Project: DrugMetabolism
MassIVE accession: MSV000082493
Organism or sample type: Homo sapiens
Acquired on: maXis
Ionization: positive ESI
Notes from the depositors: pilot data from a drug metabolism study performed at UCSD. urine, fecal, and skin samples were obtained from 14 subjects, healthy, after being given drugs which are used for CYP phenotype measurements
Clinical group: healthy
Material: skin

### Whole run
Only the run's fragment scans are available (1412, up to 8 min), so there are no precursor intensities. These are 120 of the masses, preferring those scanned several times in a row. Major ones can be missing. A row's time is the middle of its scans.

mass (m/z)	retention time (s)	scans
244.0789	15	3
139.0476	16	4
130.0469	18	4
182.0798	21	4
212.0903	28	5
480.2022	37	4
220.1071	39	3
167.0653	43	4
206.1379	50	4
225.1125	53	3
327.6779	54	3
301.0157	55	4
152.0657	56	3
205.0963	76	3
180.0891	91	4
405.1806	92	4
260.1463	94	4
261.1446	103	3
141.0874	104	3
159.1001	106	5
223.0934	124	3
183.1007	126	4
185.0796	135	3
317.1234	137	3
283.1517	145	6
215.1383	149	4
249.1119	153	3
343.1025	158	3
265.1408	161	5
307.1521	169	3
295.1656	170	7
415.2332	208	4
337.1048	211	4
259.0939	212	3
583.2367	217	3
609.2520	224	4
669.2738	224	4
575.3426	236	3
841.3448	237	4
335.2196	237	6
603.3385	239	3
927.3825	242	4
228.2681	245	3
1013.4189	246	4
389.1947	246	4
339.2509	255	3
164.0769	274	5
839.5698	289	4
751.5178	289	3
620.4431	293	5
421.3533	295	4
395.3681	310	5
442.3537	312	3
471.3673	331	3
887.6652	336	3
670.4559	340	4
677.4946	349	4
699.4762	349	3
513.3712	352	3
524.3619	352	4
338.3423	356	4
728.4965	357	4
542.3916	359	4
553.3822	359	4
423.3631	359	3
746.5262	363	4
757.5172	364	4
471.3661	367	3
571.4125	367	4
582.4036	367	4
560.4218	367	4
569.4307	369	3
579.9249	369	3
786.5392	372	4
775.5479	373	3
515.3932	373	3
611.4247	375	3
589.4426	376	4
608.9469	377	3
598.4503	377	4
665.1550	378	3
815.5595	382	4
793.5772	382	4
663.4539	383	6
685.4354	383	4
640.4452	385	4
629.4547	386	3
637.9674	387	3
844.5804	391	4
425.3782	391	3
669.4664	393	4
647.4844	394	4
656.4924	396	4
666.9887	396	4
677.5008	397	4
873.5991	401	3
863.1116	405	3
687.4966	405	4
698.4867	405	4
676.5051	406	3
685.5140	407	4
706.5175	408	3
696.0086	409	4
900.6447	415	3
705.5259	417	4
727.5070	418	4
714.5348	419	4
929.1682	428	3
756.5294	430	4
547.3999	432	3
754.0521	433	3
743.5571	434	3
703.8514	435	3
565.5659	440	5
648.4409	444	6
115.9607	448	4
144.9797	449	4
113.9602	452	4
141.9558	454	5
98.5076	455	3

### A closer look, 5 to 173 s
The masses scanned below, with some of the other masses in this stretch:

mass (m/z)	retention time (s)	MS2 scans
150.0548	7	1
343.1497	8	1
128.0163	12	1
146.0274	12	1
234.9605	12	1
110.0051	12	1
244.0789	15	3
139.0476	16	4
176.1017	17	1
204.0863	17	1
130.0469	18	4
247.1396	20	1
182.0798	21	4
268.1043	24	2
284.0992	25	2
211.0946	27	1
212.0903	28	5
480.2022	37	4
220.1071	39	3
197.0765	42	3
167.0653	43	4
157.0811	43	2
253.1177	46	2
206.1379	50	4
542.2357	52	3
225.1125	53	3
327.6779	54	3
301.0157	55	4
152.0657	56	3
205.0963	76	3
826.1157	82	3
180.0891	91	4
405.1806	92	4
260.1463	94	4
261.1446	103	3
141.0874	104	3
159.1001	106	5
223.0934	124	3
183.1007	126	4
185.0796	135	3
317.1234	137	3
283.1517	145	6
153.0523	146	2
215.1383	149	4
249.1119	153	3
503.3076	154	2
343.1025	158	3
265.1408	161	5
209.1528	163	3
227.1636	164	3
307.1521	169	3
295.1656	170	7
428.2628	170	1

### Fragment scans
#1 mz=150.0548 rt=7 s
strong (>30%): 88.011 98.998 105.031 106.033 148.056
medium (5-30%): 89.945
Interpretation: Tentative composition C8H8NO2+. A better scan would help confirm this.

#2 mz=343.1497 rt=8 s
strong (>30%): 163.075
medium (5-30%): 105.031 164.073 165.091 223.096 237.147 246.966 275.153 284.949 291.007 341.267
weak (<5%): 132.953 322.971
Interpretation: [M+H]+ of C20H22O5; best candidate, uncertain: Di(propylene glycol) dibenzoate, CC(COCC(C)OC(=O)c1ccccc1)OC(=O)c1ccccc1. A better scan would help confirm this. Estimated probability 0.55.
Ranked candidates for C20H22O5 [M+H]+: 55% Di(propylene glycol) dibenzoate, CC(COCC(C)OC(=O)c1ccccc1)OC(=O)c1ccccc1; 9% 2-(2-benzoyloxypropoxy)propyl benzoate, CC(COC(=O)c1ccccc1)OCC(C)OC(=O)c1ccccc1; 8% 3-(3-benzoyloxypropoxy)propyl benzoate, O=C(OCCCOCCCOC(=O)c1ccccc1)c1ccccc1; 7% 2-(1-benzoyloxypropan-2-yloxy)propyl benzoate, CC(COC(=O)c1ccccc1)OC(C)COC(=O)c1ccccc1; 21% something else

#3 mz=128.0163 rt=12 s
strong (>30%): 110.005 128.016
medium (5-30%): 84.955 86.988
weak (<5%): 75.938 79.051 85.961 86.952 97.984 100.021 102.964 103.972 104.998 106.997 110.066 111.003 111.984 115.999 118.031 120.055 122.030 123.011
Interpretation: Neutral losses: H2O to 110.005, CO to 100.021. [M+H]+ of C5H5NOS; best candidate, uncertain: Pyrithione, On1ccccc1=S. Estimated probability 0.65. Likely class: Pyridines and derivatives.
Ranked candidates for C5H5NOS [M+H]+: 65% Pyrithione, On1ccccc1=S; 35% something else

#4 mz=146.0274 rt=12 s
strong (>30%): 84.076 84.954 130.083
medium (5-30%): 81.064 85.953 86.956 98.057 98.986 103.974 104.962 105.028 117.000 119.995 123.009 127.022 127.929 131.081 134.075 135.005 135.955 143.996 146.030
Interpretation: Tentative composition C5H8NO2S+. This ion alone may not settle the call. Much of the strong signal is not assigned to this ion.

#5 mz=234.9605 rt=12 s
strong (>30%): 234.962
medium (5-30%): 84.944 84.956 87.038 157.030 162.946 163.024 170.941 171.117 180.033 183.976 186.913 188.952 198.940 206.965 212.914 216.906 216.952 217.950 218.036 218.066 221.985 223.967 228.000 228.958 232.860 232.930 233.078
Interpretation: Neutral losses: CO to 206.965, 2 H2O to 198.940. Formula: undetermined. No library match.

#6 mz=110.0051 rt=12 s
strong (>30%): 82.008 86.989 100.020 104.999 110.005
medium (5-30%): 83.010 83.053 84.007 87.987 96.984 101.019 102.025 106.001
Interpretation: Elutes with scan 3, and the two masses fit one molecule, C5H5NOS, as [M+H]+ there and [M+H-H2O]+ here. The ion is then C5H4NS+.

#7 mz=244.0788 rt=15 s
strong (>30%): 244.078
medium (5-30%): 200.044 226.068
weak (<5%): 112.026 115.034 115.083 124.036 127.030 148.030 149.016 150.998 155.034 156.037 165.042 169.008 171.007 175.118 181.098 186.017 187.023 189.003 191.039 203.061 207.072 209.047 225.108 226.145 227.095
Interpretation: Neutral losses: H2O to 226.068, C5H7NO3 to 115.034. Composition C8H15NNaO6+; not identified further. This ion alone may not settle the call.

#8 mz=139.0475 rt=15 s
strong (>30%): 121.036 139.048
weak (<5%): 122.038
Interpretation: Neutral losses: H2O to 121.036. Tentative composition C4H8N2NaO2+. Estimated probability 0.60.

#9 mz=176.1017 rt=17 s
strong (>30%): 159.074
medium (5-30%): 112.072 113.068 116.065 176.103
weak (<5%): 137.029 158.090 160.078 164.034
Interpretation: Neutral losses: NH3 to 159.074. Likely Citrulline, NC(=O)NCCCC(N)C(=O)O (C6H13N3O3, [M+H]+). A better scan would help confirm this. Estimated probability 0.84.
Ranked candidates for C6H13N3O3 [M+H]+: 84% Citrulline, NC(=O)NCCCC(N)C(=O)O; 16% something else

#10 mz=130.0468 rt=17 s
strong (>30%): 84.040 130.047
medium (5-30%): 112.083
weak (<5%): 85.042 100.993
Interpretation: Composition C3H9NNaO3+; not identified further. A better scan would help confirm this.

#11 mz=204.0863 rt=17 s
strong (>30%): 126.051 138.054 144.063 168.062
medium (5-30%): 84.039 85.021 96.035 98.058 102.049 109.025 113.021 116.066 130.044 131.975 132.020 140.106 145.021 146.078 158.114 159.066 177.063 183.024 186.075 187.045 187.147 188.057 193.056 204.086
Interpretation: Neutral losses: H2O to 186.075. Composition C8H14NO5+; not identified further.

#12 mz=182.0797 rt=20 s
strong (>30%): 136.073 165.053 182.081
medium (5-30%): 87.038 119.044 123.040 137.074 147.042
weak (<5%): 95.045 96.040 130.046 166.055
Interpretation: Neutral losses: NH3 to 165.053, CH2O2 to 136.073. Composition C9H12NO3+; not identified further. A better scan would help confirm this.

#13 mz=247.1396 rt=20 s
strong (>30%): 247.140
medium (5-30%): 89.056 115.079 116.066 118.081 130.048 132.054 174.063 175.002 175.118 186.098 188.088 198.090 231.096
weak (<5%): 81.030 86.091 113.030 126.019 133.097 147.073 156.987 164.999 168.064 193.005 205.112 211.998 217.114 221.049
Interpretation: Composition C9H19N4O4+; not identified further. A better scan would help confirm this.

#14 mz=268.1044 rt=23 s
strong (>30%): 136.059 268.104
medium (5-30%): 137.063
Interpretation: Likely Adenosine, Nc1ncnc2c1ncn2C1OC(CO)C(O)C1O (C10H13N5O4, [M+H]+). Estimated probability 0.80.
Ranked candidates for C10H13N5O4 [M+H]+: 80% Adenosine, Nc1ncnc2c1ncn2C1OC(CO)C(O)C1O; 20% something else

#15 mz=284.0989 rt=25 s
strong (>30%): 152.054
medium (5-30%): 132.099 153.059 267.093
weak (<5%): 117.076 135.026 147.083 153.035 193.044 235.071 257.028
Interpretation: Likely formula C10H13N5O5 ([M+H]+, ion C10H14N5O5+). Estimated probability 0.89.

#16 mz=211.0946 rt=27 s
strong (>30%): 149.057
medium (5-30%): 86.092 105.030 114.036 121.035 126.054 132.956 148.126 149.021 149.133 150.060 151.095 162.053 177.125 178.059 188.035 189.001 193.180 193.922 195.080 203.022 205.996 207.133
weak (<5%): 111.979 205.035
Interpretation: Likely 2-(2-Hydroxyethoxy)ethyl benzoate, O=C(OCCOCCO)c1ccccc1 (C11H14O4, [M+H]+). A better scan would help confirm this. Estimated probability 0.77.
Ranked candidates for C11H14O4 [M+H]+: 77% 2-(2-Hydroxyethoxy)ethyl benzoate, O=C(OCCOCCO)c1ccccc1; 23% something else

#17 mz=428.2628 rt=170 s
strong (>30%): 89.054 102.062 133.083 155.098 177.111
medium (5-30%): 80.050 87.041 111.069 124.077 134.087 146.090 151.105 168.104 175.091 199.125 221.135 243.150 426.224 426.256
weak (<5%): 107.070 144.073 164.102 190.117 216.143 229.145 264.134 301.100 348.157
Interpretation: Low-mass fragments fit 151.105 C5H15N2O3+, 80.050 C5H6N+. Formula: undetermined. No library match.

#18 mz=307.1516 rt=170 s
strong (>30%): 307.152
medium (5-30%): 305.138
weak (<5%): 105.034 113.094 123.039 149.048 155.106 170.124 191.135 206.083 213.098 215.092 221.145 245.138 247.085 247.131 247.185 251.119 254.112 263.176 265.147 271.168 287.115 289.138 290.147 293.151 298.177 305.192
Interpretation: Neutral losses: H2O to 289.138, C2H4O2 to 247.131. Tentative composition C15H24NaO5+. A better scan would help confirm this.

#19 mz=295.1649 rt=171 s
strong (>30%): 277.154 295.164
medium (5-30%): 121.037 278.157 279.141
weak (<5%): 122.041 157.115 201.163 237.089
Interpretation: Neutral losses: H2O to 277.154. Likely formula C15H22N2O4 ([M+H]+, ion C15H23N2O4+). A better scan would help confirm this. Estimated probability 0.82.

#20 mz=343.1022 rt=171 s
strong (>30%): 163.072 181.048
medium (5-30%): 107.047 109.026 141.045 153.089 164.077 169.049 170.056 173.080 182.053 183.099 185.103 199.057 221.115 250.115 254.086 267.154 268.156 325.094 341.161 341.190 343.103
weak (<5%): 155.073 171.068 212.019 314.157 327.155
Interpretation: Neutral losses: C6H10O5 to 181.048. Tentative composition C15H19O9+. A better scan would help confirm this.

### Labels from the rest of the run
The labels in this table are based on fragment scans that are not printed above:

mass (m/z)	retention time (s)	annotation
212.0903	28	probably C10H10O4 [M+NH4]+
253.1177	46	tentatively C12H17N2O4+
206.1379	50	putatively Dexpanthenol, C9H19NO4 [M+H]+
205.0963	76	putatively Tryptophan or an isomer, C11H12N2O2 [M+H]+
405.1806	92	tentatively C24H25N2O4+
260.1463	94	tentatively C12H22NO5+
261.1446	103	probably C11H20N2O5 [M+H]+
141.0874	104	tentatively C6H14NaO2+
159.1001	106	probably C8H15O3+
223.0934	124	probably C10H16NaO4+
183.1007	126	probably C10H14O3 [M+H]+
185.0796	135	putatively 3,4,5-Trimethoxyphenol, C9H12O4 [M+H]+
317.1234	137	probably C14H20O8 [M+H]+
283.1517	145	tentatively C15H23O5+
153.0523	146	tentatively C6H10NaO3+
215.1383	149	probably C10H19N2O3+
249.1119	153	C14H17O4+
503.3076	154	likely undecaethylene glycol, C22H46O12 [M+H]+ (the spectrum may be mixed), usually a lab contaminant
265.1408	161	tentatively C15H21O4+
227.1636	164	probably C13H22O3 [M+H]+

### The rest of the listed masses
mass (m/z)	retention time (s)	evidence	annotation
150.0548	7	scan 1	tentatively C8H8NO2+
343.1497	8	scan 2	tentatively Di(propylene glycol) dibenzoate, C20H22O5 [M+H]+, usually a lab contaminant
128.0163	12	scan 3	tentatively Pyrithione, C5H5NOS [M+H]+
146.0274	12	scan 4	tentatively C5H8NO2S+ (the spectrum may be mixed)
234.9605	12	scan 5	not assigned
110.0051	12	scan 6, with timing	probably [M+H-H2O]+ of the molecule that gives 128.0163 (tentatively Pyrithione)
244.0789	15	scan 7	probably C8H15NNaO6+
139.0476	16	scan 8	tentatively C4H8N2NaO2+
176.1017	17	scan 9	likely Citrulline, C6H13N3O3 [M+H]+
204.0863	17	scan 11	probably C8H14NO5+
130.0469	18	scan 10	probably C3H9NNaO3+
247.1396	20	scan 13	probably C9H19N4O4+
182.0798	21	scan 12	probably C9H12NO3+
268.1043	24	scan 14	likely Adenosine, C10H13N5O4 [M+H]+
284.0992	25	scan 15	probably C10H13N5O5 [M+H]+
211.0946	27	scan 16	likely 2-(2-Hydroxyethoxy)ethyl benzoate, C11H14O4 [M+H]+, usually a lab contaminant
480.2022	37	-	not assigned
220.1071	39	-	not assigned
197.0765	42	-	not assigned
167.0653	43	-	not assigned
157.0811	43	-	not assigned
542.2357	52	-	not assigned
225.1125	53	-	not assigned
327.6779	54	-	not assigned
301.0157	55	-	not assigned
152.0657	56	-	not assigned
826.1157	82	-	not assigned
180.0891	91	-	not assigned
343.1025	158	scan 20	tentatively C15H19O9+
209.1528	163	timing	probably [M+H-H2O]+ of the molecule that gives 227.1636 (C13H22O3)
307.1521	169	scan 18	tentatively C15H24NaO5+
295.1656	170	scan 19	probably C15H22N2O4 [M+H]+
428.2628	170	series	likely a PEG-type polymer or detergent, in a series 44.026 Da apart in neutral mass

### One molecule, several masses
- At 12 s, 2 masses probably come from one molecule, tentatively Pyrithione (C5H5NOS): 128.0163 [M+H]+ and 110.0051 [M+H-H2O]+.
- At 164 s, 2 masses probably come from one molecule, C13H22O3: 227.1636 [M+H]+ and 209.1528 [M+H-H2O]+.